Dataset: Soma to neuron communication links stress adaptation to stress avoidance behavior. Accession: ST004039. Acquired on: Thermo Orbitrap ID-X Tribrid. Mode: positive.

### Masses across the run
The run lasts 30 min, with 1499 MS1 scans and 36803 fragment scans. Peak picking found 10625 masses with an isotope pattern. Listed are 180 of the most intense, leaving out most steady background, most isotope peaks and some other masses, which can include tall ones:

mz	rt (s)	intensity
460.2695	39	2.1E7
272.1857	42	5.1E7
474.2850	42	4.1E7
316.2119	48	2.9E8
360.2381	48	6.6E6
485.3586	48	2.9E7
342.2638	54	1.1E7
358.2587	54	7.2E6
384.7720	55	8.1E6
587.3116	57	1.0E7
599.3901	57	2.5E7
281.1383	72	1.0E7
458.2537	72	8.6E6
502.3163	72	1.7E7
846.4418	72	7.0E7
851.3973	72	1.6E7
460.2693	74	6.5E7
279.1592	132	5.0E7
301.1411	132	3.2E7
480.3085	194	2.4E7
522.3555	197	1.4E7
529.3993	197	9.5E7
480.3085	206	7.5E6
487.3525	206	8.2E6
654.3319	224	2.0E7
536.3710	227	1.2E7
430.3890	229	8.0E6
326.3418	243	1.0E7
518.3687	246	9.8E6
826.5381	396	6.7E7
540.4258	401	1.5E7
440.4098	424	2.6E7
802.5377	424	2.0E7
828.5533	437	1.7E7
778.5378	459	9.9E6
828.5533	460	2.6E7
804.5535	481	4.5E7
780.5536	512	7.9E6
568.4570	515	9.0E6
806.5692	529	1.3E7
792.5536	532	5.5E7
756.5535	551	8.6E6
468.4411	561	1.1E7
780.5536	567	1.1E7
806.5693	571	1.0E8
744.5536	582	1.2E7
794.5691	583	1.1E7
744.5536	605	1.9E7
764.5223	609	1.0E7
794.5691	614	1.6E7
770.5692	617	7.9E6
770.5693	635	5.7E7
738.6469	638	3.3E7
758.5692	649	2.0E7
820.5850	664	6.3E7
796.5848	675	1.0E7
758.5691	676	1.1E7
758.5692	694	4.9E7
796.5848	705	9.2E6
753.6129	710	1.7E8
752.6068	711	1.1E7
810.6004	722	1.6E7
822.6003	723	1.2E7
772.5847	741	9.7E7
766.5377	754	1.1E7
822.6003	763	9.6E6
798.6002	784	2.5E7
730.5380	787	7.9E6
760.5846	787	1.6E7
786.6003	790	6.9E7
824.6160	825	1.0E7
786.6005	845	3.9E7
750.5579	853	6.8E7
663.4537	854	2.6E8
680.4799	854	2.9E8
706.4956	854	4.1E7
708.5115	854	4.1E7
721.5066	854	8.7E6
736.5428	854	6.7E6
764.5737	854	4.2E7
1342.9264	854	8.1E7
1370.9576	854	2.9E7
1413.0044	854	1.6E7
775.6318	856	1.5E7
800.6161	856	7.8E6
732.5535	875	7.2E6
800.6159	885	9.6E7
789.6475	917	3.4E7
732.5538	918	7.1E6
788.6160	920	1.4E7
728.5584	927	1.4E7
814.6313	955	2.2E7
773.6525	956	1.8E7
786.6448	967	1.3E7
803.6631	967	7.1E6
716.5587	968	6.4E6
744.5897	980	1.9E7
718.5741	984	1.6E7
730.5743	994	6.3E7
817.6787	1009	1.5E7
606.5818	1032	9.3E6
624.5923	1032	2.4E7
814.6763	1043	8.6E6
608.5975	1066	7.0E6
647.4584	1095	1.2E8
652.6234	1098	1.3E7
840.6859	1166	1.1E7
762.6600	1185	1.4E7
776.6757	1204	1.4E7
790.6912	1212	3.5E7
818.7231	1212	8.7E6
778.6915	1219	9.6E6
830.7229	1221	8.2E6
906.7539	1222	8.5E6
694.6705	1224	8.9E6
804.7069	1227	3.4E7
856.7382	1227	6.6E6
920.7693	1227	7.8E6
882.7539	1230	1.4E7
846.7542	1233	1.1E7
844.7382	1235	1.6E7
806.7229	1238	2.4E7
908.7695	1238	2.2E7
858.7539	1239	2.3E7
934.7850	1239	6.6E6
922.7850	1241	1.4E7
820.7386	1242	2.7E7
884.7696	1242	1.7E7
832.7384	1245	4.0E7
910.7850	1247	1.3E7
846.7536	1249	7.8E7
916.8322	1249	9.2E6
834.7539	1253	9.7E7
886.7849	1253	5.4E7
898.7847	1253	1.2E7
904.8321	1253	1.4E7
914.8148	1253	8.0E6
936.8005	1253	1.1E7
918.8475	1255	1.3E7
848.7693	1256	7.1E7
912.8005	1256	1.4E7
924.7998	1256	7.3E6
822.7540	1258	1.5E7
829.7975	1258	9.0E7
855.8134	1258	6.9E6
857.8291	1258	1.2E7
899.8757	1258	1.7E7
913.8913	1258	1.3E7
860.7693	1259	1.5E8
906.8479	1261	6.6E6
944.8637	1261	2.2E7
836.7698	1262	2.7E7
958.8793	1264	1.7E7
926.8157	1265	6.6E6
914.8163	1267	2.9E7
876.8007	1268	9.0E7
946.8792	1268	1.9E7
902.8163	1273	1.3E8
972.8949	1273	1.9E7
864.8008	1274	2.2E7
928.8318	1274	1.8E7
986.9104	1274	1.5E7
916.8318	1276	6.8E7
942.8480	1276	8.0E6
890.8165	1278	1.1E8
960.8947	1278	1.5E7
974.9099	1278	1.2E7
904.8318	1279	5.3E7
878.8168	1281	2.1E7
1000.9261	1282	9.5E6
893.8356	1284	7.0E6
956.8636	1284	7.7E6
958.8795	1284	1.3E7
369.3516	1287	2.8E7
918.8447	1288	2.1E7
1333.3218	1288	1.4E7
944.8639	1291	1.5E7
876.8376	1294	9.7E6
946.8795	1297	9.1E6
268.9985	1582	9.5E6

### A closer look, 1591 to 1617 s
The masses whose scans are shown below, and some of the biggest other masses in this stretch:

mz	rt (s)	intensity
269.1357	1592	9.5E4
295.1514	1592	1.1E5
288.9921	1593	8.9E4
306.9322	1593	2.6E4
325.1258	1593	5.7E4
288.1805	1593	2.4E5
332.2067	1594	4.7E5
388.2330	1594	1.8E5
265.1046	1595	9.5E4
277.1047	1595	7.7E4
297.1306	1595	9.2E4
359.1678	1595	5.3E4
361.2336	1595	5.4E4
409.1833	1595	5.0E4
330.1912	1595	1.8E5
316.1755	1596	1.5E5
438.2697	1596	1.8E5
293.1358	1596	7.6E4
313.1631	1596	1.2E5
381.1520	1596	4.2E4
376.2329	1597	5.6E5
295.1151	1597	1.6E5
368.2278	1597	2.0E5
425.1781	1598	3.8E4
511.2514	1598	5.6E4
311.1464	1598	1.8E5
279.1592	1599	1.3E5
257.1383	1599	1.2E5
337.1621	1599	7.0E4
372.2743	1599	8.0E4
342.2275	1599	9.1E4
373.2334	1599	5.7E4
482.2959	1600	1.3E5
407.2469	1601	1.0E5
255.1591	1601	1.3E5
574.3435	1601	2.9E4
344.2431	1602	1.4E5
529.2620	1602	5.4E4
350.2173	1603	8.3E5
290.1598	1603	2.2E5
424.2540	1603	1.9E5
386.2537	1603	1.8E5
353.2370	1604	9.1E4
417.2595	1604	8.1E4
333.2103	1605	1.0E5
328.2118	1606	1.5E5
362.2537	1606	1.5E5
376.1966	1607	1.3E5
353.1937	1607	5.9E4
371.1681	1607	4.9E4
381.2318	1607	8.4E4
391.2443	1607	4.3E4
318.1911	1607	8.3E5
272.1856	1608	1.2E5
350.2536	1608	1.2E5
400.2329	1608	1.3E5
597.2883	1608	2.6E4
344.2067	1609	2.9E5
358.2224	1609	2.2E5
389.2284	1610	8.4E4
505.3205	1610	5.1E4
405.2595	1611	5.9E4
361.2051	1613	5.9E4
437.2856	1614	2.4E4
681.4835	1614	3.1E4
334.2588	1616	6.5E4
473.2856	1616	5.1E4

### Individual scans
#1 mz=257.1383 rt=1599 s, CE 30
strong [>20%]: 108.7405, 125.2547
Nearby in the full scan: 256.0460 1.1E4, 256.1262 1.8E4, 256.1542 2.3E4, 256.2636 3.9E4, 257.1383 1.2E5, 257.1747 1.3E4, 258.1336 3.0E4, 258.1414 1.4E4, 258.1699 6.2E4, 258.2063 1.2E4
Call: Best ion formula, uncertain: C13H21O5+. This ion alone may not settle the call. Much of the strong signal is not assigned to this ion.

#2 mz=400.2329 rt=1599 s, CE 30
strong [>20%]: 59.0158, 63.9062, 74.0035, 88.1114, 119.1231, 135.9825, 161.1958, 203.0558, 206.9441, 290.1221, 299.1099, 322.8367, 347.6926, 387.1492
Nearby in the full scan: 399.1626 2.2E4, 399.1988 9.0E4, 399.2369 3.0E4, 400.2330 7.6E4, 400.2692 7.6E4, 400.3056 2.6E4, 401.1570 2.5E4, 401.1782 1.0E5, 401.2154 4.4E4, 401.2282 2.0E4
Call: Best ion formula, uncertain: C20H34NO7+. Much of the strong signal is not assigned to this ion. The spectrum may be mixed.

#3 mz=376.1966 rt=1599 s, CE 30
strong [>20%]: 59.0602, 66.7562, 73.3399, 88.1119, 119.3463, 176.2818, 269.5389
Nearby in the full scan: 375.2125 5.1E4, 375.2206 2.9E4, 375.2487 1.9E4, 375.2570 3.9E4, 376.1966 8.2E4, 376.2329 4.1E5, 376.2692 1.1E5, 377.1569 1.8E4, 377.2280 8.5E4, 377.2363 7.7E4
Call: Best ion formula, uncertain: C17H30NO8+. A better scan would help confirm this. Much of the strong signal is not assigned to this ion. The spectrum may be mixed.

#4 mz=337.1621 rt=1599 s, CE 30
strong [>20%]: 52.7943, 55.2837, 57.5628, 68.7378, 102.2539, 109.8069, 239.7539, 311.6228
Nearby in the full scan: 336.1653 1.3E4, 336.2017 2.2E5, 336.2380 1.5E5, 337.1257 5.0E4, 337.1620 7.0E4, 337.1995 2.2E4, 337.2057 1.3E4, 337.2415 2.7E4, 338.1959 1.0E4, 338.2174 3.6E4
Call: Best ion formula, uncertain: C16H26NaO6+. This ion alone may not settle the call. Much of the strong signal is not assigned to this ion. The spectrum may be mixed.

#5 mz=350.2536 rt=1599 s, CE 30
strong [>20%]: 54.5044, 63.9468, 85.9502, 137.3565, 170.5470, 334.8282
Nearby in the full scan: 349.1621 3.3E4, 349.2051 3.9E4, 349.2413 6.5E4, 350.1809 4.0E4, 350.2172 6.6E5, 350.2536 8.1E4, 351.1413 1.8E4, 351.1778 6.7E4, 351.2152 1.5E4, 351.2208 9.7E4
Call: Ion formula C17H36NO6+; adduct and structure open. A better scan would help confirm this. Much of the strong signal is not assigned to this ion. The spectrum may be mixed.

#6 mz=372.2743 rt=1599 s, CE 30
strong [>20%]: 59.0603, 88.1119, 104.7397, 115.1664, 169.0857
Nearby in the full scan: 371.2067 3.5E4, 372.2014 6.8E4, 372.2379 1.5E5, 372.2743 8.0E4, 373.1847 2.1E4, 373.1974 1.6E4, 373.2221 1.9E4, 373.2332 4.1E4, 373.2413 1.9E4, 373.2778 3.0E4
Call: Best ion formula, uncertain: C20H38NO5+. A better scan would help confirm this. The spectrum may be mixed.
Peak assignments:
  88.1119 C5H14N+
  169.0857 C9H13O3+

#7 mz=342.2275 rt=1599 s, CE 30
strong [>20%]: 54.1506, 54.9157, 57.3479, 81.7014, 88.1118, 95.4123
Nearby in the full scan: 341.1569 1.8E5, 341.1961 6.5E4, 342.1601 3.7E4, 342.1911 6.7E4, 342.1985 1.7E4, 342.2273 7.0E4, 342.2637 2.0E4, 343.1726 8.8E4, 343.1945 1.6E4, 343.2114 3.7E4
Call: Best ion formula, uncertain: C18H32NO5+. A better scan would help confirm this. Much of the strong signal is not assigned to this ion. The spectrum may be mixed.

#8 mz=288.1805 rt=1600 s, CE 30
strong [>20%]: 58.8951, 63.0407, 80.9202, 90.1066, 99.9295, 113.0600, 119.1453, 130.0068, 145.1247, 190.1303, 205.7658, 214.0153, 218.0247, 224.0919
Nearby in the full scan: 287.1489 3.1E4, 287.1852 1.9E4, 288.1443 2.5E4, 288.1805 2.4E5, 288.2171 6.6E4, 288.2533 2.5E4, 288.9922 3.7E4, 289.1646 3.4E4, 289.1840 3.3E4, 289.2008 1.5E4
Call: Best ion formula, uncertain: C14H26NO5+. Much of the strong signal is not assigned to this ion.

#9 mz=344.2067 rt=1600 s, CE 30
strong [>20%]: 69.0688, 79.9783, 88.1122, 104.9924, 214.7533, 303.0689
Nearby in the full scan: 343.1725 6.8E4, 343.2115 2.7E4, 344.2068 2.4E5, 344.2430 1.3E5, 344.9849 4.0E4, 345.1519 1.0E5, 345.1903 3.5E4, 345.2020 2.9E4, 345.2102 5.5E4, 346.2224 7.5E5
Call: Best ion formula, uncertain: C17H30NO6+. A better scan would help confirm this. Much of the strong signal is not assigned to this ion.

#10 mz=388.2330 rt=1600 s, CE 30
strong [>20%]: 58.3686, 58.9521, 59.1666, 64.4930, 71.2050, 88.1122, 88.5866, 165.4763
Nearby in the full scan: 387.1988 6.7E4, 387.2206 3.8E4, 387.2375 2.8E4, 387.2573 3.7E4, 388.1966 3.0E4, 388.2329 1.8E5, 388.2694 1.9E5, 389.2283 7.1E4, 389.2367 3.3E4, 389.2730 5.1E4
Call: Best ion formula, uncertain: C19H34NO7+. This ion alone may not settle the call. Much of the strong signal is not assigned to this ion. The spectrum may be mixed.

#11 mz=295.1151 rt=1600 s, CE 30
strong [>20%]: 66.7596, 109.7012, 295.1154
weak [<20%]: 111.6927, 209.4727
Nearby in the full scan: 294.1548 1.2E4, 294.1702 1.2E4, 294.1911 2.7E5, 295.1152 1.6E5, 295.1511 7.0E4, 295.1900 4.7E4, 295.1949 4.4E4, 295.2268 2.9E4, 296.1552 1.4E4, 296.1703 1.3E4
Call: Best ion formula, uncertain: C13H20NaO6+. This ion alone may not settle the call. The spectrum may be mixed.

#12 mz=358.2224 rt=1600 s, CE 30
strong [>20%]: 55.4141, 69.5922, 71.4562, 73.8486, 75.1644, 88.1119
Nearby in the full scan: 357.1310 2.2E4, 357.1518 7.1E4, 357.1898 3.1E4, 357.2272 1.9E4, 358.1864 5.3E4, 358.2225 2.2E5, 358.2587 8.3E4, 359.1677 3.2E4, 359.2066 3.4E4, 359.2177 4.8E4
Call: Best ion formula, uncertain: C18H32NO6+. This ion alone may not settle the call. Much of the strong signal is not assigned to this ion.

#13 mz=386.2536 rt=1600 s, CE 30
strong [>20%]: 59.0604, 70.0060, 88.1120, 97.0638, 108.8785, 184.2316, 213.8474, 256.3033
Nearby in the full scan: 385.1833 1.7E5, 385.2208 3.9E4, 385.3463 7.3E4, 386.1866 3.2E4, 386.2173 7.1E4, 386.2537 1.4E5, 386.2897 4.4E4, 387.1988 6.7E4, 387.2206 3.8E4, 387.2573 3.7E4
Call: Best ion formula, uncertain: C20H36NO6+. The spectrum may be mixed.

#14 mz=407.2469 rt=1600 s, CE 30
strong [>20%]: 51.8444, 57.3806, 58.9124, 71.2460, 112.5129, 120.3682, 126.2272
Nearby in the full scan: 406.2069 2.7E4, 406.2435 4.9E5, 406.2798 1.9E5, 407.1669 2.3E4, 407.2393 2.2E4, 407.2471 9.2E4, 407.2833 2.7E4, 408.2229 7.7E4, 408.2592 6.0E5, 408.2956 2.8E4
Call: Best ion formula, uncertain: C19H36NO8+. What was isolated is the M+1 isotope of that ion.

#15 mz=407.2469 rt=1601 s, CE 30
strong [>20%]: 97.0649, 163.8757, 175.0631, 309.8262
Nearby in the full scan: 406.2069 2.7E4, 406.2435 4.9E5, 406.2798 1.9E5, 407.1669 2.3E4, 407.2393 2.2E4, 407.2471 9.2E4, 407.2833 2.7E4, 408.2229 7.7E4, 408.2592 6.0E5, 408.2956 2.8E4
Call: Best ion formula, uncertain: C19H36NO8+. What was isolated is the M+1 isotope of that ion.

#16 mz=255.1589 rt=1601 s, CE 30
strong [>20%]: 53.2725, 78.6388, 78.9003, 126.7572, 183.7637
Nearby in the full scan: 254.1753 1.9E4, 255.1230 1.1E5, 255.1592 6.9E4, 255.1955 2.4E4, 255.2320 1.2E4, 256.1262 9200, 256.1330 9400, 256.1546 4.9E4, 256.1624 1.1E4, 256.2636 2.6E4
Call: Best ion formula, uncertain: C14H23O4+. A better scan would help confirm this. Much of the strong signal is not assigned to this ion. The spectrum may be mixed.

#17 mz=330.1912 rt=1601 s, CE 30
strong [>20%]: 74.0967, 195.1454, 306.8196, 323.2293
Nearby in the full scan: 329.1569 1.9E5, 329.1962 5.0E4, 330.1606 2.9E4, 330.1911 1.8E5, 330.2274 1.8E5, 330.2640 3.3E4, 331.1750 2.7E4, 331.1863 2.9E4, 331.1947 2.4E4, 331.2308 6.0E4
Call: Best ion formula, uncertain: C16H28NO6+. A better scan would help confirm this. The spectrum may be mixed.

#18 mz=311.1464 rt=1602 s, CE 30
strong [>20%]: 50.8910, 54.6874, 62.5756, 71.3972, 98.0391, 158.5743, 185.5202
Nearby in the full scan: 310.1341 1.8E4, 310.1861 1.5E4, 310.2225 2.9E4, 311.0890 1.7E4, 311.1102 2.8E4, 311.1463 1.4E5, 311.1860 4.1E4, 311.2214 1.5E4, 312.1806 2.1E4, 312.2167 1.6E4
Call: Best ion formula, uncertain: C14H24NaO6+. A better scan would help confirm this. Much of the strong signal is not assigned to this ion.

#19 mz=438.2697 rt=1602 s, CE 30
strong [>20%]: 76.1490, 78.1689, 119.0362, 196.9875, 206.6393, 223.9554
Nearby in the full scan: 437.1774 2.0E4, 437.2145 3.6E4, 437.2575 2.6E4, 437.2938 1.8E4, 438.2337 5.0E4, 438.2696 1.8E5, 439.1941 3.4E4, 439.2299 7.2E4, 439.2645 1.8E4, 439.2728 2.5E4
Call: Best ion formula, uncertain: C20H40NO9+. This ion alone may not settle the call. Much of the strong signal is not assigned to this ion.

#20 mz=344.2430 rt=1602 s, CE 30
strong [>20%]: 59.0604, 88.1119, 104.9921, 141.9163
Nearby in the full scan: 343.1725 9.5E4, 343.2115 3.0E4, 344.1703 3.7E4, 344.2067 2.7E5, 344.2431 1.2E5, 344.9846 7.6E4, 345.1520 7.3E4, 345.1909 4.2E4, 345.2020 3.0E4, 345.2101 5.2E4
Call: Best ion formula, uncertain: C18H34NO5+. A better scan would help confirm this. Much of the strong signal is not assigned to this ion. The spectrum may be mixed.

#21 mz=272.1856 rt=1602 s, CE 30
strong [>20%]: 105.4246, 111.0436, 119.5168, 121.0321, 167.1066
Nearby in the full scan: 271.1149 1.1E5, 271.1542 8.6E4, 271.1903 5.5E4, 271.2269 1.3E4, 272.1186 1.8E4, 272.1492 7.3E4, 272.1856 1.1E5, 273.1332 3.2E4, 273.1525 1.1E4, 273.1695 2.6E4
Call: Best ion formula, uncertain: C14H26NO4+.
Peak assignments:
  111.0436 C6H7O2+
  167.1066 C10H15O2+

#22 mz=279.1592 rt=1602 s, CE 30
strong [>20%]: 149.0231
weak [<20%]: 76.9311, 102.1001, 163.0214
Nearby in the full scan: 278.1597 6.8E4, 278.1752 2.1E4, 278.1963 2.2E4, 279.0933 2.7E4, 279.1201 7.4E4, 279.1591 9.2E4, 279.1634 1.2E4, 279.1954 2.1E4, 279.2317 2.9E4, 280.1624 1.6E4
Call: Ion formula C16H23O4+; adduct and structure open.
Peak assignments:
  149.0231 C8H5O3+
Ranked candidates for C16H22O4 [M+H]+:
  26% Dibutyl phthalate, CCCCOC(=O)c1ccccc1C(=O)OCCCC
  4% Diisobutyl phthalate, CC(C)COC(=O)c1ccccc1C(=O)OCC(C)C
  4% Octyl hydrogen phthalate, CCCCCCCCOC(=O)c1ccccc1C(=O)O
  66% not listed

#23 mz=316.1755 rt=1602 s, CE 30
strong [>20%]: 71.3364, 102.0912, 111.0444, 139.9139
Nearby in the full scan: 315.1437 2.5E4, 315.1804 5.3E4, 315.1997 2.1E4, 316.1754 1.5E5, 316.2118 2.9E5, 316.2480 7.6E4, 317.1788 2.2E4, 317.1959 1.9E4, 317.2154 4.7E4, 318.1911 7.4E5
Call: Best ion formula, uncertain: C15H26NO6+. The spectrum may be mixed.
Peak assignments:
  102.0912 C5H12NO+
  111.0444 C6H7O2+

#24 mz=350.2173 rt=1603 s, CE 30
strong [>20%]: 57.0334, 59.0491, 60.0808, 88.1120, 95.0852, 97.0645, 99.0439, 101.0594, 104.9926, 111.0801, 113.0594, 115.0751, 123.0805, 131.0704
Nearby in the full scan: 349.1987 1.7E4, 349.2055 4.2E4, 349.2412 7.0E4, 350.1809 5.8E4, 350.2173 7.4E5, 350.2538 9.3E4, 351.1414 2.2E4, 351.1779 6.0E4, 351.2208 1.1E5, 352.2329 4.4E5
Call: Ion formula C16H32NO7+; adduct and structure open.
Peak assignments:
  57.0334 C3H5O+
  59.0491 C3H7O+
  95.0852 C7H11+
  97.0645 C6H9O+
  99.0439 C5H7O2+
  101.0594 C5H9O2+
  111.0801 C7H11O+
  113.0594 C6H9O2+
  115.0751 C6H11O2+
  123.0805 C8H11O+
  131.0704 C6H11O3+

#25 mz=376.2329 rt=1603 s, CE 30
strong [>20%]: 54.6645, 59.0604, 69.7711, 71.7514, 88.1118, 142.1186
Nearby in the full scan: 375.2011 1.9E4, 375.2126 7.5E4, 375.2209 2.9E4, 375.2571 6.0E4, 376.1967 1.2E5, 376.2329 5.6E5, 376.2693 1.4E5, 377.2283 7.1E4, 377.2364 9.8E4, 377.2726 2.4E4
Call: Best ion formula, uncertain: C18H34NO7+. This ion alone may not settle the call. Much of the strong signal is not assigned to this ion.

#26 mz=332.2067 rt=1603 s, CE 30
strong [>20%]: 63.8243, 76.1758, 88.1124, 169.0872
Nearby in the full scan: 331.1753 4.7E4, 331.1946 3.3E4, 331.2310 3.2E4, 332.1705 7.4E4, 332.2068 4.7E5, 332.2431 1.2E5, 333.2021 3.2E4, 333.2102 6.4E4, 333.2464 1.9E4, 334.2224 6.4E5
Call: Best ion formula, uncertain: C16H30NO6+. A better scan would help confirm this.

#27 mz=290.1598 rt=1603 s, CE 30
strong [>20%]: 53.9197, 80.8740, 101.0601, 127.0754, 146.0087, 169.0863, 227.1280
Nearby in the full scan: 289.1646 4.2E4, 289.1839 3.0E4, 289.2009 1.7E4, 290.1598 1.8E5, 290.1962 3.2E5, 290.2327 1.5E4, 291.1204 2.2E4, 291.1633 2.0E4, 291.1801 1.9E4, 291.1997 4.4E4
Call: Ion formula C13H24NO6+; adduct and structure open.
Peak assignments:
  101.0601 C5H9O2+
  127.0754 C7H11O2+
  169.0863 C9H13O3+
  227.1280 C12H19O4+ (loss of CH5NO2)

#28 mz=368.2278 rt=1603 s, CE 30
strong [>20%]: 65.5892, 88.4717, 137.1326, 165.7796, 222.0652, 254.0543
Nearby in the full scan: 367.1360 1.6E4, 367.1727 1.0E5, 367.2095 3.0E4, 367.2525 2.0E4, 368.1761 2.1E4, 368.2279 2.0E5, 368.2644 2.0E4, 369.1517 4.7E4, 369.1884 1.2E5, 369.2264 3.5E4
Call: Best ion formula, uncertain: C16H34NO8+. This ion alone may not settle the call. Much of the strong signal is not assigned to this ion.

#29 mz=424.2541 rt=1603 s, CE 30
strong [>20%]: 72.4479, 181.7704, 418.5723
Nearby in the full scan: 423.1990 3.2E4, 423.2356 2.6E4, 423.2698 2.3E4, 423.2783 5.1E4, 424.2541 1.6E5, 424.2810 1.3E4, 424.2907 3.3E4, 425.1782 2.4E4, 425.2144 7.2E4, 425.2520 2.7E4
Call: Best ion formula, uncertain: C19H38NO9+. This ion alone may not settle the call. Much of the strong signal is not assigned to this ion.

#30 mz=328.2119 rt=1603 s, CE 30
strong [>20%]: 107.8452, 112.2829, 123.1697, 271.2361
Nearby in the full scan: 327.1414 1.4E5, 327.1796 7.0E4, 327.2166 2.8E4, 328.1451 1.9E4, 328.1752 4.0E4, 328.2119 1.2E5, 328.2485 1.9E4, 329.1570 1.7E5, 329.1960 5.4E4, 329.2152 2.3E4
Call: Best ion formula, uncertain: C17H30NO5+. A better scan would help confirm this. Much of the strong signal is not assigned to this ion.

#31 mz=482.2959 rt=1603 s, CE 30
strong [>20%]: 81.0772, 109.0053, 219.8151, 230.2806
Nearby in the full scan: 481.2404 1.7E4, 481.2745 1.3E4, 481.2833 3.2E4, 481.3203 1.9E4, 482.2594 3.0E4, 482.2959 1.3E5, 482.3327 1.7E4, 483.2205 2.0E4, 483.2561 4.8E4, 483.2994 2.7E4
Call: Best ion formula, uncertain: C22H44NO10+. This ion alone may not settle the call. Much of the strong signal is not assigned to this ion.

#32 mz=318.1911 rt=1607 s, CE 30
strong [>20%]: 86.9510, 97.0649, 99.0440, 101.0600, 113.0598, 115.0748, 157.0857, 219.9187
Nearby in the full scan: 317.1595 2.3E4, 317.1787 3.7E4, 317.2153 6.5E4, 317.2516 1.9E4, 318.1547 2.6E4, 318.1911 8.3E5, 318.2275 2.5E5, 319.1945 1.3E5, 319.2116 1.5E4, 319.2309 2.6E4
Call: C15H28NO6+; most likely C15H24O6 as [M+NH4]+. No structure assigned.
Peak assignments:
  97.0649 C6H9O+
  99.0440 C5H7O2+
  101.0600 C5H9O2+
  113.0598 C6H9O2+
  115.0748 C6H11O2+
  157.0857 C8H13O3+

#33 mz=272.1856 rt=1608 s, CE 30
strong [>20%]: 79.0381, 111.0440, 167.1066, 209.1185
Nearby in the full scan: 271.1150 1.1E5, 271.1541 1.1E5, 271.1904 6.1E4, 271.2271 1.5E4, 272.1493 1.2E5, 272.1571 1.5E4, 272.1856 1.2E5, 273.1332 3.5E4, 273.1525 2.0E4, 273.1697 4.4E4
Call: Ion formula C14H26NO4+; adduct and structure open.
Peak assignments:
  79.0381 C2H7O3+
  111.0440 C6H7O2+
  167.1066 C10H15O2+

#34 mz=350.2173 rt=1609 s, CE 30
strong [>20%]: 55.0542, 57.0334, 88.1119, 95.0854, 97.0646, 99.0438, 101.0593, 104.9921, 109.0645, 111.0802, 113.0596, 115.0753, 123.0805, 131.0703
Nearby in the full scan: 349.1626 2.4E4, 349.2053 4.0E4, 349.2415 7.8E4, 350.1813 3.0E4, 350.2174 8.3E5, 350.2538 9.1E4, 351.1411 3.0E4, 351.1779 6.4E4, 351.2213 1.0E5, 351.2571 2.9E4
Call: Ion formula C16H32NO7+; adduct and structure open.
Peak assignments:
  55.0542 C4H7+
  57.0334 C3H5O+
  95.0854 C7H11+
  97.0646 C6H9O+
  99.0438 C5H7O2+
  101.0593 C5H9O2+
  109.0645 C7H9O+
  111.0802 C7H11O+
  113.0596 C6H9O2+
  115.0753 C6H11O2+
  123.0805 C8H11O+
  131.0703 C6H11O3+

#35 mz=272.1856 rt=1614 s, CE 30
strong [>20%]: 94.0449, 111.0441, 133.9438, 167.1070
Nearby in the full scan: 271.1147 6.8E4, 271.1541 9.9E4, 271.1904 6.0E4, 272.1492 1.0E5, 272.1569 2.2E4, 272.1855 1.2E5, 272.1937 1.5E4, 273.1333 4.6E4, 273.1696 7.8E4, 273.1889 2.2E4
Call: Ion formula C14H26NO4+; adduct and structure open.
Peak assignments:
  111.0441 C6H7O2+
  167.1070 C10H15O2+

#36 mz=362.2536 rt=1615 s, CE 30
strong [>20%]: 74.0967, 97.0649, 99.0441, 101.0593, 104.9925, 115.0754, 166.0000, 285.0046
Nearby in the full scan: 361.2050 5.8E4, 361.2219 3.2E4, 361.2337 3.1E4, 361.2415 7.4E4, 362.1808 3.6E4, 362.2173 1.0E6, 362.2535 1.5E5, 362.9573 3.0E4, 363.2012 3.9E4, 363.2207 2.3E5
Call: Ion formula C18H36NO6+; adduct and structure open.
Peak assignments:
  74.0967 C4H12N+
  97.0649 C6H9O+
  99.0441 C5H7O2+
  101.0593 C5H9O2+
  115.0754 C6H11O2+

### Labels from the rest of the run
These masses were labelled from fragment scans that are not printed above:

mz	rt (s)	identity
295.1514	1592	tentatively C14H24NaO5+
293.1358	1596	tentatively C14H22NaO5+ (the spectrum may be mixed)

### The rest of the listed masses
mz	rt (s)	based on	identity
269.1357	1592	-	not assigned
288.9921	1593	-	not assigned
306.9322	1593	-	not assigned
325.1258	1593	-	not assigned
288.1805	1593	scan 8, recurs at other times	tentatively C14H26NO5+ (the spectrum may be mixed) (perhaps background, or a peak's tail)
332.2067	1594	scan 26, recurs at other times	tentatively C16H30NO6+ (perhaps background, or a peak's tail)
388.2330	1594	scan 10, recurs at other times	tentatively C19H34NO7+ (the spectrum may be mixed) (perhaps background, or a peak's tail)
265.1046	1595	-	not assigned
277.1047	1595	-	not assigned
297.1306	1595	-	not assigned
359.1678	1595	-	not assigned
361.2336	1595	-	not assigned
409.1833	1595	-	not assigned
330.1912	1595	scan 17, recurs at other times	tentatively C16H28NO6+ (the spectrum may be mixed) (perhaps background, or a peak's tail)
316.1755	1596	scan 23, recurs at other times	tentatively C15H26NO6+ (the spectrum may be mixed) (perhaps background, or a peak's tail)
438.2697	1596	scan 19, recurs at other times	tentatively C20H40NO9+ (the spectrum may be mixed) (perhaps background, or a peak's tail)
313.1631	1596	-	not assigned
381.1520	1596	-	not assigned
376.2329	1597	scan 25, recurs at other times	tentatively C18H34NO7+ (the spectrum may be mixed) (perhaps background, or a peak's tail)
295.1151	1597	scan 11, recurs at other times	tentatively C13H20NaO6+ (the spectrum may be mixed) (perhaps background, or a peak's tail)
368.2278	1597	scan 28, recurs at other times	tentatively C16H34NO8+ (the spectrum may be mixed) (perhaps background, or a peak's tail)
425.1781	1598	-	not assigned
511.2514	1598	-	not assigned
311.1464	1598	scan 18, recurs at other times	tentatively C14H24NaO6+ (the spectrum may be mixed) (perhaps background, or a peak's tail)
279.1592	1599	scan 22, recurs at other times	C16H23O4+ (perhaps background, or a peak's tail)
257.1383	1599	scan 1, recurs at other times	tentatively C13H21O5+ (the spectrum may be mixed) (perhaps background, or a peak's tail)
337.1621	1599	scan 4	tentatively C16H26NaO6+ (the spectrum may be mixed)
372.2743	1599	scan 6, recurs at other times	tentatively C20H38NO5+ (the spectrum may be mixed) (perhaps background, or a peak's tail)
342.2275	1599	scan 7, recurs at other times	tentatively C18H32NO5+ (the spectrum may be mixed) (perhaps background, or a peak's tail)
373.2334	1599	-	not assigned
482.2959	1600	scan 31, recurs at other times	tentatively C22H44NO10+ (the spectrum may be mixed) (perhaps background, or a peak's tail)
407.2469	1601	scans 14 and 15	perhaps an isotope peak of C19H36NO8+
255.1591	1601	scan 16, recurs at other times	tentatively C14H23O4+ (the spectrum may be mixed) (perhaps background, or a peak's tail)
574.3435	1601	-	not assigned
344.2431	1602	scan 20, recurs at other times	tentatively C18H34NO5+ (the spectrum may be mixed) (perhaps background, or a peak's tail)
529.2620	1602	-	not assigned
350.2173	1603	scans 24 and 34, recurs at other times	C16H32NO7+ (perhaps background, or a peak's tail)
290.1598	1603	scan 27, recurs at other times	C13H24NO6+ (perhaps background, or a peak's tail)
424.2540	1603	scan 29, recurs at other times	tentatively C19H38NO9+ (the spectrum may be mixed) (perhaps background, or a peak's tail)
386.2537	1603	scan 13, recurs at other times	tentatively C20H36NO6+ (the spectrum may be mixed) (perhaps background, or a peak's tail)
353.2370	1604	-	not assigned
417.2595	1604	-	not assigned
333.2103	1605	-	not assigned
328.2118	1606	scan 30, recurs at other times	tentatively C17H30NO5+ (the spectrum may be mixed) (perhaps background, or a peak's tail)
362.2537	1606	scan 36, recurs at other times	C18H36NO6+ (perhaps background, or a peak's tail)
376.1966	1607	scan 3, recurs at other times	tentatively C17H30NO8+ (the spectrum may be mixed) (perhaps background, or a peak's tail)
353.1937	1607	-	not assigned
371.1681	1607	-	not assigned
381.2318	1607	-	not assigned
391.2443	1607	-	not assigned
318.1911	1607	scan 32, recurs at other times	probably C15H24O6 [M+NH4]+ (perhaps background, or a peak's tail)
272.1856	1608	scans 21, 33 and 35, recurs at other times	tentatively C14H26NO4+ (perhaps background, or a peak's tail)
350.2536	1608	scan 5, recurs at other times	probably C17H36NO6+ (the spectrum may be mixed) (perhaps background, or a peak's tail)
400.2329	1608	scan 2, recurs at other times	tentatively C20H34NO7+ (the spectrum may be mixed) (perhaps background, or a peak's tail)
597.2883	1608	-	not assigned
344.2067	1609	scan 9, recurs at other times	tentatively C17H30NO6+ (the spectrum may be mixed) (perhaps background, or a peak's tail)
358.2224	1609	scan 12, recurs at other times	tentatively C18H32NO6+ (the spectrum may be mixed) (perhaps background, or a peak's tail)
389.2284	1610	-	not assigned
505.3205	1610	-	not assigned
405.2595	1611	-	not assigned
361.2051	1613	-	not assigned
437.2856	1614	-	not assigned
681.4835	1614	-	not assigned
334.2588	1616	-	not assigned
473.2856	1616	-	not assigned